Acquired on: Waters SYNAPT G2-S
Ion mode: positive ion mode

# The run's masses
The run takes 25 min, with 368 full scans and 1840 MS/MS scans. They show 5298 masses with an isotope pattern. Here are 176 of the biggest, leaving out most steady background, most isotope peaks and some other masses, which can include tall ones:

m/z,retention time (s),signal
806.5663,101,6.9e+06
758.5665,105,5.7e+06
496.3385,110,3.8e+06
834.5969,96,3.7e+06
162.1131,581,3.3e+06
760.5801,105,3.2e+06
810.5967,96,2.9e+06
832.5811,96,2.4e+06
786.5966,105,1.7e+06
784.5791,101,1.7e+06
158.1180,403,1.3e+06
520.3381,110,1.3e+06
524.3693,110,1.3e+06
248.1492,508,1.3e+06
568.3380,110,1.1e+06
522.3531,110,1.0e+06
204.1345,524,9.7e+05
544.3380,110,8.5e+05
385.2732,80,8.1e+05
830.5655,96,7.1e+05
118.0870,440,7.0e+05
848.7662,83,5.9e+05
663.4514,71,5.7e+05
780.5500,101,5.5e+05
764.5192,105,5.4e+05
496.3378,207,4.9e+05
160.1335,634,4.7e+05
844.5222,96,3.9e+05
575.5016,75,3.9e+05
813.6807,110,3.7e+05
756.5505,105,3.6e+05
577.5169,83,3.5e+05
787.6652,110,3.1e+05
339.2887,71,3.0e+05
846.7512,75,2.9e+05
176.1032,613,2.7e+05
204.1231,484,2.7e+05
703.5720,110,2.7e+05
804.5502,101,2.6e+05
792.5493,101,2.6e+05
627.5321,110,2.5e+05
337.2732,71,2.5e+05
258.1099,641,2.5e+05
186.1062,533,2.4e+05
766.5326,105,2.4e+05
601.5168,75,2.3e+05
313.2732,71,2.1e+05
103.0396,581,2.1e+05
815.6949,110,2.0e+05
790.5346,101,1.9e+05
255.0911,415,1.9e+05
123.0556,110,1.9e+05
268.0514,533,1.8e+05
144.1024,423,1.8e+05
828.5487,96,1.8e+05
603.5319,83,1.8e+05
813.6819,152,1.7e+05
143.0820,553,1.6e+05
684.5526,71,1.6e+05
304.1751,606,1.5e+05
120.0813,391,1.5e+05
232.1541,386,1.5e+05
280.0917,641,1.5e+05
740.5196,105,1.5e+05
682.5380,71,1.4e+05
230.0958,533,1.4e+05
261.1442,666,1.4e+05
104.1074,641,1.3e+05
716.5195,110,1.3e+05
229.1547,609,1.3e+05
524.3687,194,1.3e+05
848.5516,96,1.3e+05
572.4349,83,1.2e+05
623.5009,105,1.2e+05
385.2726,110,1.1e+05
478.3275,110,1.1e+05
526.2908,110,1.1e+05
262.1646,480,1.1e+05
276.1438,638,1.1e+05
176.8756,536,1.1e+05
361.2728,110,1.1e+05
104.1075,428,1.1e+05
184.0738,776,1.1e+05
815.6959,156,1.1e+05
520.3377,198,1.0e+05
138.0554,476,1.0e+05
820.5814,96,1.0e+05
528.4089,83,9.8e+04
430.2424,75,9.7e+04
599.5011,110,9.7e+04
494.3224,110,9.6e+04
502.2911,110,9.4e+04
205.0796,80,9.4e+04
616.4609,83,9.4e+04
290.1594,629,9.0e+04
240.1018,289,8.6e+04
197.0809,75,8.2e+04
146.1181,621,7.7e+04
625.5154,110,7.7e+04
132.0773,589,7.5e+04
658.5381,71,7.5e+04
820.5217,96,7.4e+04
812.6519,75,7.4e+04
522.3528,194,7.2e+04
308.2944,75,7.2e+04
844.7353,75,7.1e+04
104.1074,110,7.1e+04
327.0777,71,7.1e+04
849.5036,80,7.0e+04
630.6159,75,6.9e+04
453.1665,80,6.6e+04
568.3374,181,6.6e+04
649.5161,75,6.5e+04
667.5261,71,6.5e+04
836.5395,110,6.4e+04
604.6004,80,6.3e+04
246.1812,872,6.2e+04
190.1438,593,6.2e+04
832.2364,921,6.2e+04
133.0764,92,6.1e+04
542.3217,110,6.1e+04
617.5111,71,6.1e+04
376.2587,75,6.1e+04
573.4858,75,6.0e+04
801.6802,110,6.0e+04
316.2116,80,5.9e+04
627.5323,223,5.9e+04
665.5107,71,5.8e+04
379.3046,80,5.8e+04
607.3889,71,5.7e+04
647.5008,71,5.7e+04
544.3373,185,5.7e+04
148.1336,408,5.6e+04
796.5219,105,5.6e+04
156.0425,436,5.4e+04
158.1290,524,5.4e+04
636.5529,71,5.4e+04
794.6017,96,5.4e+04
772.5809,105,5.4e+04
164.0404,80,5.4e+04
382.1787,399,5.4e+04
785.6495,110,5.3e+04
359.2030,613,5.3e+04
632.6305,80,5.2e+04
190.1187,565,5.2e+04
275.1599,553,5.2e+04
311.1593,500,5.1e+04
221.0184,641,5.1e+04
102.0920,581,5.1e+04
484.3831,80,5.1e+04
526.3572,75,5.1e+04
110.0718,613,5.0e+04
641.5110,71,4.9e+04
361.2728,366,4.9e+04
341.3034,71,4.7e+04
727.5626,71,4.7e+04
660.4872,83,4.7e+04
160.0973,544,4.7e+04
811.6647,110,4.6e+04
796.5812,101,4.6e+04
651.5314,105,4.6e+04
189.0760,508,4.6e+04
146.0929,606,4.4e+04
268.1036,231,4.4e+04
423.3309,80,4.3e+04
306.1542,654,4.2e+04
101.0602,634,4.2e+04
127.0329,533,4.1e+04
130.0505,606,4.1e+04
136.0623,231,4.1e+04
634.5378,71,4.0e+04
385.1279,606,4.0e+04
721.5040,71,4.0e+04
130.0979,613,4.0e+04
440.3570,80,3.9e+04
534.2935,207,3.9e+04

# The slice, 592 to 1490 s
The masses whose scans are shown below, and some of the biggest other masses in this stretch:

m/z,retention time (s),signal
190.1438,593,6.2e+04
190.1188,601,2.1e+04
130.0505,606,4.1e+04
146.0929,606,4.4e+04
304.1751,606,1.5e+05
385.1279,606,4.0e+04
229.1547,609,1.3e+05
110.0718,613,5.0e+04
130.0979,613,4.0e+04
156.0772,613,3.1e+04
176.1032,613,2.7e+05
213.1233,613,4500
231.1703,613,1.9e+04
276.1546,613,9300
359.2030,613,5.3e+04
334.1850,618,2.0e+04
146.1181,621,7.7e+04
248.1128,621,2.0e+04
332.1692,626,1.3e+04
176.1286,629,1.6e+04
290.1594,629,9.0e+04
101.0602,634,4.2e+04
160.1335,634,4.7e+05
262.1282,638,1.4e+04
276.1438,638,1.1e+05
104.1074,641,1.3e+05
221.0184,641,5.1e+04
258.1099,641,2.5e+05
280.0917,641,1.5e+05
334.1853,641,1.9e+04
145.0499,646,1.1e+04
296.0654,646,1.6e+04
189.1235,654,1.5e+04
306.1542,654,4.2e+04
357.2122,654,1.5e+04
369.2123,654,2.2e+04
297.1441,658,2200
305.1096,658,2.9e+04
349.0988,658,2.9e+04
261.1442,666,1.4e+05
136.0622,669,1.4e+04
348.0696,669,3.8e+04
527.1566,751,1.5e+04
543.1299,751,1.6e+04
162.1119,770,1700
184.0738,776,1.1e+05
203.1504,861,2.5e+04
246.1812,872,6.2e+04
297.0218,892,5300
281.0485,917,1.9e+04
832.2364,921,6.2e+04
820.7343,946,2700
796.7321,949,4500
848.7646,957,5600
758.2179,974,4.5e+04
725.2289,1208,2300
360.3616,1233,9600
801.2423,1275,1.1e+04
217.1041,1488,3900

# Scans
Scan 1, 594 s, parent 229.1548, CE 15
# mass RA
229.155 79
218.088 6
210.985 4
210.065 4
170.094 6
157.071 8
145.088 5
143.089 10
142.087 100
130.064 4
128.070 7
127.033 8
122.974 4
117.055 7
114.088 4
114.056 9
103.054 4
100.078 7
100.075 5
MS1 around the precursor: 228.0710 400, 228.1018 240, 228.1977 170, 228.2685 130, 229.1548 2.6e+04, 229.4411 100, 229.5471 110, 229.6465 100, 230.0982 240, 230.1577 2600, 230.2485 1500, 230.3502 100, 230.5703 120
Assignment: Ion formula probably C11H21N2O3+. The call may need more than this one scan. (p = 0.68).
Peak formulas, by exact mass:
100.075: C5H10NO+ (C6H11NO2 lost)
103.054: C8H7+
114.056: C5H8NO2+ (C6H13NO lost)
117.055: C5H9O3+ (C6H12N2 lost)
128.070: C6H10NO2+ (C5H11NO lost)
142.087: C7H12NO2+ (C4H9NO lost)
229.155: precursor
Ranked candidates for C11H20N2O3 [M+H]+:
Tmap, CC(C(=O)N1CCCC1C(=O)[O-])[N+](C)(C)C, p=0.44
none of these, p=0.56

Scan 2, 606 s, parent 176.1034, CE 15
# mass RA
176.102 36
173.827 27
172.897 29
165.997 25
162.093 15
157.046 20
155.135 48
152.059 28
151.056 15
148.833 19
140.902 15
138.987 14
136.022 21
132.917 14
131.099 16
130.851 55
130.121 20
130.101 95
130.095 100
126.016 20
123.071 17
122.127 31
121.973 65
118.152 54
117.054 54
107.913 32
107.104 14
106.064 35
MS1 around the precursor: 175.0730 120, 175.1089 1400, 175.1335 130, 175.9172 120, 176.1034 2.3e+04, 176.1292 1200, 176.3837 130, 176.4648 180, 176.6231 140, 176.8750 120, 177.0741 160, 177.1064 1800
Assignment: Composition C6H14N3O3+; not identified further. A better scan would help confirm this. Some main peaks are unassigned, so the spectrum may be mixed.

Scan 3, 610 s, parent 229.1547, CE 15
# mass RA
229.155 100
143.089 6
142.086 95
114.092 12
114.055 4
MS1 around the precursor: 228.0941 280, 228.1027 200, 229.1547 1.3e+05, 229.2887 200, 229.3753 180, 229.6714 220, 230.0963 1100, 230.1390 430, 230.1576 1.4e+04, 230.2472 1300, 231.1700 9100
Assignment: Composition C11H21N2O3+; not identified further. (p = 0.99).
Peak formulas, by exact mass:
114.055: C5H8NO2+ (C6H13NO lost)
114.092: C6H12NO+ (C5H9NO2 lost)
142.086: C7H12NO2+ (C4H9NO lost)
229.155: precursor
Ranked candidates:
Tmap, CC(C(=O)N1CCCC1C(=O)[O-])[N+](C)(C)C as [M]+, p=0.41
C[N+](C)(C)CCC(=O)N1CCCC1C(=O)O as [M]+ (in silico), p=0.03
none of these, p=0.56

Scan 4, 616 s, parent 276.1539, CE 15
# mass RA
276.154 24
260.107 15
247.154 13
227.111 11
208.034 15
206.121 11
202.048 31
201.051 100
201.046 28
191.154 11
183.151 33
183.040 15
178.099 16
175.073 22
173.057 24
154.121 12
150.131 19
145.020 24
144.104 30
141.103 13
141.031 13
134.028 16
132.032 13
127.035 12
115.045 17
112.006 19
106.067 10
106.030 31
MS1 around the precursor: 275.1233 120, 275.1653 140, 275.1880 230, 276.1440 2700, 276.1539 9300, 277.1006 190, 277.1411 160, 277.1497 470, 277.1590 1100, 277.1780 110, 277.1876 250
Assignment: Unknown.

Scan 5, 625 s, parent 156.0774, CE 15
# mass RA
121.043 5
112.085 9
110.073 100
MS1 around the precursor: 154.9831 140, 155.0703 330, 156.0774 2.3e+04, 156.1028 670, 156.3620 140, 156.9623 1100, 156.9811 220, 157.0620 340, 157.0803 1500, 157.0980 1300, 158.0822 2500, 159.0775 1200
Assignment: Likely histidine, NC(Cc1c[nH]cn1)C(=O)O (C6H9N3O2, [M+H]+). (p = 0.82). Likely class: Carboxylic acids and derivatives. A better scan would help confirm this.
Peak formulas, by exact mass:
110.073: C5H8N3+ histidine immonium
Ranked candidates for C6H9N3O2 [M+H]+:
histidine, NC(Cc1c[nH]cn1)C(=O)O, p=0.82
none of these, p=0.18

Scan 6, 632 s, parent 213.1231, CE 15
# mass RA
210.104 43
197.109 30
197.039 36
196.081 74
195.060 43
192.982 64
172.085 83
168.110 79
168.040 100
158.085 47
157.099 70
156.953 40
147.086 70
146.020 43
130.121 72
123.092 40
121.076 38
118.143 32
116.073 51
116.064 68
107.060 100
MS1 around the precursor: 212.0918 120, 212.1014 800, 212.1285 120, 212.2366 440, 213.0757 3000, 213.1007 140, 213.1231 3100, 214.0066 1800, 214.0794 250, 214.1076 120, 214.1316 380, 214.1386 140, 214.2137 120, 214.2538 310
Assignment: Ion formula probably C13H18NaO+. This ion alone may not settle the call. Some main peaks are unassigned, so the spectrum may be mixed. The spectrum may be mixed.

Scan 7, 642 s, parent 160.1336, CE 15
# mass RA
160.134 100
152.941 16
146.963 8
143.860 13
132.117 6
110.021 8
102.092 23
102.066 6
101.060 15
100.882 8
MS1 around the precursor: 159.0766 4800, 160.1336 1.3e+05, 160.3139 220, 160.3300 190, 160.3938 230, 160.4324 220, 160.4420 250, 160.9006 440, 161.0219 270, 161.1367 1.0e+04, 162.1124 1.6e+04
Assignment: Ion formula probably C8H18NO2+.

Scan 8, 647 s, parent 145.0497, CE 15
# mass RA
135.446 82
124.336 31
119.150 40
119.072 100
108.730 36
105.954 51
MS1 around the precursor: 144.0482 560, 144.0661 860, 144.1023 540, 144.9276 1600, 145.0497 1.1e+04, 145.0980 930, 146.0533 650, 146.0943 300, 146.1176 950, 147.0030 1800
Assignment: Ion formula probably C6H9O4+. Some main peaks are unassigned, so the spectrum may be mixed.

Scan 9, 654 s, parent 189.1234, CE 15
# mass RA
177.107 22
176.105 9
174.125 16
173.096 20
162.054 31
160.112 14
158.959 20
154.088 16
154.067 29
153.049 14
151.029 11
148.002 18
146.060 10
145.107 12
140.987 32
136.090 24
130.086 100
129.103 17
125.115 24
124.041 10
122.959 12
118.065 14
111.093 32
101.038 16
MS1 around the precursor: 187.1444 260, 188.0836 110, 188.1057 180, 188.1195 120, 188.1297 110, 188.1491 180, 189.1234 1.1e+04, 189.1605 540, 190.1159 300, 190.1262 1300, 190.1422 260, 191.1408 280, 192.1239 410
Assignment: Ion formula probably C8H17N2O3+. Some main peaks are unassigned, so the spectrum may be mixed.

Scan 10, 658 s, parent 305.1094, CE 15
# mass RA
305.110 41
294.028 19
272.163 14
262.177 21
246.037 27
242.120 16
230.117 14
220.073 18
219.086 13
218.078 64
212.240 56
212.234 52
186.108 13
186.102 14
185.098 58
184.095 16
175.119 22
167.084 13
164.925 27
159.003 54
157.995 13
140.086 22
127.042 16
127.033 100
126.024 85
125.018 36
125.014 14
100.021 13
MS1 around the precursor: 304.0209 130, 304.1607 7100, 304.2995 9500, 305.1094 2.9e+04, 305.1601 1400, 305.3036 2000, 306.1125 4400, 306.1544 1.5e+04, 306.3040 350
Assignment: Losses from the precursor: C3H9N to 246.037.

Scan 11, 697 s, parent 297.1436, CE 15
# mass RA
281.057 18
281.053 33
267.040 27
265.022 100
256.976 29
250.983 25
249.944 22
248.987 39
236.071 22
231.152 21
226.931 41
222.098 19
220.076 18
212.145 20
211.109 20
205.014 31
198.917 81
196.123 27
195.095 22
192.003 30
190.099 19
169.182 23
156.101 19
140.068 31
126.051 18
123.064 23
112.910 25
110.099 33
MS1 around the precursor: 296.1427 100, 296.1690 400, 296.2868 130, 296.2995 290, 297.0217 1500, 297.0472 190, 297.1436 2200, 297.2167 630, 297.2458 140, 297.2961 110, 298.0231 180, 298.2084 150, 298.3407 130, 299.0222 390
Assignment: Ion formula probably C14H21N2O5+. The call may need more than this one scan. Some main peaks are unassigned, so the spectrum may be mixed. The spectrum may be mixed.

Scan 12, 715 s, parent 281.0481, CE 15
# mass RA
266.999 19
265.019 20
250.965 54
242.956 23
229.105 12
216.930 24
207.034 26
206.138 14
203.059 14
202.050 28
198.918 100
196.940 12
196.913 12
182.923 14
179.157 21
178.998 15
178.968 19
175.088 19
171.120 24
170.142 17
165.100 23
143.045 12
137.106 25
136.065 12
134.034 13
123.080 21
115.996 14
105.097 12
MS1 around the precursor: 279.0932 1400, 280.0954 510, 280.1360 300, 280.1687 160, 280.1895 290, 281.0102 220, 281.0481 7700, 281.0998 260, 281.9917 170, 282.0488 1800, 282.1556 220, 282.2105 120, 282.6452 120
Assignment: By mass alone: 143.045 C5H7N2O3+.

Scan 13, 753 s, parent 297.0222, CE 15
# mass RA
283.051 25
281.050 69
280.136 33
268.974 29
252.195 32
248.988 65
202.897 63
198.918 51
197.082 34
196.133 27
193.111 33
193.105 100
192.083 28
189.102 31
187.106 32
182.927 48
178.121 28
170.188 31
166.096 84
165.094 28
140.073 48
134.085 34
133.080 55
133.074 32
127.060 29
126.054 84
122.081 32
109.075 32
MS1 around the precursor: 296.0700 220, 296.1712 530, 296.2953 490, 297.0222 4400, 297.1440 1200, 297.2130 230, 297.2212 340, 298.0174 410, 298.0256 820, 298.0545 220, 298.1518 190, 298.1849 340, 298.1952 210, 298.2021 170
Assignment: No confident match or formula.

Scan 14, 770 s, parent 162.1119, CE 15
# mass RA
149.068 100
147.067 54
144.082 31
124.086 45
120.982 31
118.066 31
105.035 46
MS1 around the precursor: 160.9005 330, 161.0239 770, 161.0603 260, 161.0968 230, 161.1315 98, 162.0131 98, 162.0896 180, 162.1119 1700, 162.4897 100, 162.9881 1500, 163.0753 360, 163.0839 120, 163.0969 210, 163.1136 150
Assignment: Ion formula probably C7H16NO3+. Some main peaks are unassigned, so the spectrum may be mixed. The spectrum may be mixed.

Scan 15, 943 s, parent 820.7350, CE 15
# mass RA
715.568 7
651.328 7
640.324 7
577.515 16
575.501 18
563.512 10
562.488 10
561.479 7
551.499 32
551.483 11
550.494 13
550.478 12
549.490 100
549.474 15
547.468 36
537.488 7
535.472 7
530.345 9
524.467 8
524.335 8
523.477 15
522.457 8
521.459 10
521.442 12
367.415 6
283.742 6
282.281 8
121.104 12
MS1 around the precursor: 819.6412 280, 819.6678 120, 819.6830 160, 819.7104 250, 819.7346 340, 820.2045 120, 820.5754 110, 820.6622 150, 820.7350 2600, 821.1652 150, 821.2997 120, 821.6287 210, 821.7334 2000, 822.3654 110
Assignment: triacylglycerol; TG 48:2; C51H94O6; [M+NH4]+.
Peak formulas, by exact mass:
282.281: C18H36NO+
521.442: C32H59NO4+•
521.459: C33H61O4+
524.467: C32H62NO4+
535.472: C34H63O4+
537.488: C34H65O4+
549.474: C34H63NO4+•
549.490: C35H65O4+
575.501: C37H67O4+

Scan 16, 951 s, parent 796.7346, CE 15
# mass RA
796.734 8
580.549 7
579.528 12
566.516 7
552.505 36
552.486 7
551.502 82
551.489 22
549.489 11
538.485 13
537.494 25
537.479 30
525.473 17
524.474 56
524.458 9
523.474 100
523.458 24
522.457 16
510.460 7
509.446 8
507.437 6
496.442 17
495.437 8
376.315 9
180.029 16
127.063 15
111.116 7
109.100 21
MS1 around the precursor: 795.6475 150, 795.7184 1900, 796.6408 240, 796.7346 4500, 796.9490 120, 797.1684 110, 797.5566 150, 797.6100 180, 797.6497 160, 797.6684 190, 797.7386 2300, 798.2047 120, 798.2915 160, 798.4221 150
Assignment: Composition C49H98NO6+; not identified further. (p = 0.97). Likely class: Glycerolipids.
Peak formulas, by exact mass:
111.116: C8H15+
523.474: C33H63O4+
538.485: C33H64NO4+
551.502: C35H67O4+
566.516: C35H68NO4+
796.734: precursor

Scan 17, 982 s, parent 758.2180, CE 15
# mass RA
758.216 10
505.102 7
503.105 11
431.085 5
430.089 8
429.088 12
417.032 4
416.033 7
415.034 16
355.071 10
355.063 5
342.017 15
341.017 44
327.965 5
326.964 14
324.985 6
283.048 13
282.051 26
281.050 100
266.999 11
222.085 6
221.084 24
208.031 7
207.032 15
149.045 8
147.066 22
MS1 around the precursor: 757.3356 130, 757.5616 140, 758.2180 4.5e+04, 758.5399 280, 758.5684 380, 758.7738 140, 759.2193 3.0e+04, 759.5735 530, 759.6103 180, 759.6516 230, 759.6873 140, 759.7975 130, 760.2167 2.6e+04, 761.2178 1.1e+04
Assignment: Reads as siloxane background ion. (p = 0.95)

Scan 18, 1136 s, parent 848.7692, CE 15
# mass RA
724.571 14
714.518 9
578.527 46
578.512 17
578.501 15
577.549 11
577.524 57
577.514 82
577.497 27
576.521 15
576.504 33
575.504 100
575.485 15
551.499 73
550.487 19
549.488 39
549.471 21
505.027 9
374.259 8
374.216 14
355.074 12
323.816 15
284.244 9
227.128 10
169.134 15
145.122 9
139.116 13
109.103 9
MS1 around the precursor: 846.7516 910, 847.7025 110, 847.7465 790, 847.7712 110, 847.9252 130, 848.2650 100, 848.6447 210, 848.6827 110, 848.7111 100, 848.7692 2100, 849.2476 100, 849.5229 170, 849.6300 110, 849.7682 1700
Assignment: Composition C53H102NO6+; not identified further. A better scan would help confirm this. The spectrum may be mixed.

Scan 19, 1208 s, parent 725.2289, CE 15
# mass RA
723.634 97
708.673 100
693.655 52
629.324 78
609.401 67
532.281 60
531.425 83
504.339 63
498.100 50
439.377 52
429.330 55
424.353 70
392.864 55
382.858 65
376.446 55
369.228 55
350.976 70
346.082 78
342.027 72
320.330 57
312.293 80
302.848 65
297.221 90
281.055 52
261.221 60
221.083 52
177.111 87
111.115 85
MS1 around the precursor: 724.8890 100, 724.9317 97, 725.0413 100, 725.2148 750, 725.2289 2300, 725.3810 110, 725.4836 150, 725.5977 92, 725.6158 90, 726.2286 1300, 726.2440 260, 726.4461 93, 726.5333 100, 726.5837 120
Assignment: Ion formula probably C33H41O18+. A better scan would help confirm this. Some main peaks are unassigned, so the spectrum may be mixed. The spectrum may be mixed.

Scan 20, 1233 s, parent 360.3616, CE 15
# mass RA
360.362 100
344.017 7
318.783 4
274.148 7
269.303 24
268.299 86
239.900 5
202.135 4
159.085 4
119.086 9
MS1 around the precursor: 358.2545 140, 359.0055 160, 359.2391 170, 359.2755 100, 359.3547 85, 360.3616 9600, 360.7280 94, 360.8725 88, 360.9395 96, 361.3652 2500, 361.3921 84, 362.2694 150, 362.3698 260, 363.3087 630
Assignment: [M]+ of C25H46N: Cetalkonium, CCCCCCCCCCCCCCCC[N+](C)(C)Cc1ccccc1, or an isomer much like it. (p = 0.93). Likely class: Benzene and substituted derivatives.
Peak formulas, by exact mass:
119.086: C9H11+
268.299: C18H38N+ (C7H8 lost)
360.362: precursor
Ranked candidates for C25H46N [M]+:
Cetalkonium, CCCCCCCCCCCCCCCC[N+](C)(C)Cc1ccccc1, p=0.43
none of these, p=0.57

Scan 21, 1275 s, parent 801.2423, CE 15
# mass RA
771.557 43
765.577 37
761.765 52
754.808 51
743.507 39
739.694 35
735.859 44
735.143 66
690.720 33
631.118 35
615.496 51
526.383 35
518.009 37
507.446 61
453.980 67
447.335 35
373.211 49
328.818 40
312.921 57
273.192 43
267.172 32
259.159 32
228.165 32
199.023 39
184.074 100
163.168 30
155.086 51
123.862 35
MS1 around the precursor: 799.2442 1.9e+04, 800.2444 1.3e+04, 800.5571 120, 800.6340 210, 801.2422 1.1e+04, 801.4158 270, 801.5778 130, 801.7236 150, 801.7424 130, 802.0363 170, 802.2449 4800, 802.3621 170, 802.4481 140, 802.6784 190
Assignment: By mass alone: 155.086 C12H11+.

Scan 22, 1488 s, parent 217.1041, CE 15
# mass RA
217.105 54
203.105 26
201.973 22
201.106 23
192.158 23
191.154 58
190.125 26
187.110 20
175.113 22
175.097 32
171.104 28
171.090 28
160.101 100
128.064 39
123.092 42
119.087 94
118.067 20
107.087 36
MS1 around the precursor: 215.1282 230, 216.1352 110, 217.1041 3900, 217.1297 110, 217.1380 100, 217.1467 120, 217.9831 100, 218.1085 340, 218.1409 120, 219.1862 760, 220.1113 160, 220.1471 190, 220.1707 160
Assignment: By mass alone: 107.087 C8H11+.

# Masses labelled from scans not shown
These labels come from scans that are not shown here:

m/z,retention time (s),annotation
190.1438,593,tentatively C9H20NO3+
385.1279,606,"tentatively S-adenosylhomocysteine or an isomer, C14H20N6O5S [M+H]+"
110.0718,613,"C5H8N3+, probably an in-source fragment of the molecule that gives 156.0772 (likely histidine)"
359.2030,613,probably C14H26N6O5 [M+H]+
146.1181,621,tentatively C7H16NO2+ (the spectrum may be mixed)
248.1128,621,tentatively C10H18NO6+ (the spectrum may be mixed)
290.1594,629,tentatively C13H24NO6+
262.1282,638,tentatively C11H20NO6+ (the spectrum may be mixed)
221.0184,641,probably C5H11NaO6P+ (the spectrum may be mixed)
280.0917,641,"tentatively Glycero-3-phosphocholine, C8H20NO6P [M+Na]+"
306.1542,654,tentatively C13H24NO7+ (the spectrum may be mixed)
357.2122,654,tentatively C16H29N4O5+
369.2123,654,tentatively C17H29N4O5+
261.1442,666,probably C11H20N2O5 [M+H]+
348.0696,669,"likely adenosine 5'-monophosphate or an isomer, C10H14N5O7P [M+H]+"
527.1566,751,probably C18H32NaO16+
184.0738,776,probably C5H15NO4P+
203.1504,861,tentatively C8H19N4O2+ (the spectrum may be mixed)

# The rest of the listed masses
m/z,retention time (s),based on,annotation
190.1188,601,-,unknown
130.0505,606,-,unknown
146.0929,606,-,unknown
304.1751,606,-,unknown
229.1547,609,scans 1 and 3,tentatively C11H21N2O3+
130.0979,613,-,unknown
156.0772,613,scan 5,"likely histidine, C6H9N3O2 [M+H]+"
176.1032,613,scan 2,probably C6H14N3O3+ (the spectrum may be mixed)
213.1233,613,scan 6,tentatively C13H18NaO+ (the spectrum may be mixed)
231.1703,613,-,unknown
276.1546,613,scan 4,unknown
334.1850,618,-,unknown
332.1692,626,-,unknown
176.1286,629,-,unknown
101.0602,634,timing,probably an in-source fragment of the molecule that gives 160.1335 (tentatively C8H18NO2+)
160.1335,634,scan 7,tentatively C8H18NO2+
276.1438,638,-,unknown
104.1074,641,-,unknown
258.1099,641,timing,probably [M+H]+ of the molecule that gives 280.0917 (tentatively Glycero-3-phosphocholine)
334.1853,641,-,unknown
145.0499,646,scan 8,tentatively C6H9O4+ (the spectrum may be mixed)
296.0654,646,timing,probably [M+K]+ of the molecule that gives 280.0917 (tentatively Glycero-3-phosphocholine)
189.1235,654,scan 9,tentatively C8H17N2O3+ (the spectrum may be mixed)
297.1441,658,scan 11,tentatively C14H21N2O5+ (the spectrum may be mixed)
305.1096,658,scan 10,unknown
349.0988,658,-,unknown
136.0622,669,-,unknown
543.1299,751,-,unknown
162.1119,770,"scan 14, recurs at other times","tentatively C7H16NO3+ (the spectrum may be mixed) (perhaps background, or a peak's tail)"
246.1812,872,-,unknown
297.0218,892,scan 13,unknown
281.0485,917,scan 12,unknown
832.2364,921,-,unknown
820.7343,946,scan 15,"TG 48:2, C51H94O6 [M+NH4]+"
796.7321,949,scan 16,C49H98NO6+
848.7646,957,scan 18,probably C53H102NO6+ (the spectrum may be mixed)
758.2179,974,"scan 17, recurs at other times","probably a siloxane background ion (perhaps background, or a peak's tail)"
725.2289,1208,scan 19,tentatively C33H41O18+ (the spectrum may be mixed)
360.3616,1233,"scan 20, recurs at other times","Cetalkonium or an isomer, C25H46N [M]+, usually a lab contaminant (perhaps background, or a peak's tail)"
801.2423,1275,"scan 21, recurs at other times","unknown (perhaps background, or a peak's tail)"
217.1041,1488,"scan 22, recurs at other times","unknown (perhaps background, or a peak's tail)"

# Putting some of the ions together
- At 613 s, 2 masses probably come from one molecule, likely histidine (C6H9N3O2): 156.0772 [M+H]+ and 110.0718 fragment.
- At 641 s, 3 masses probably come from one molecule, tentatively Glycero-3-phosphocholine (C8H20NO6P): 280.0917 [M+Na]+, 258.1099 [M+H]+ and 296.0654 [M+K]+.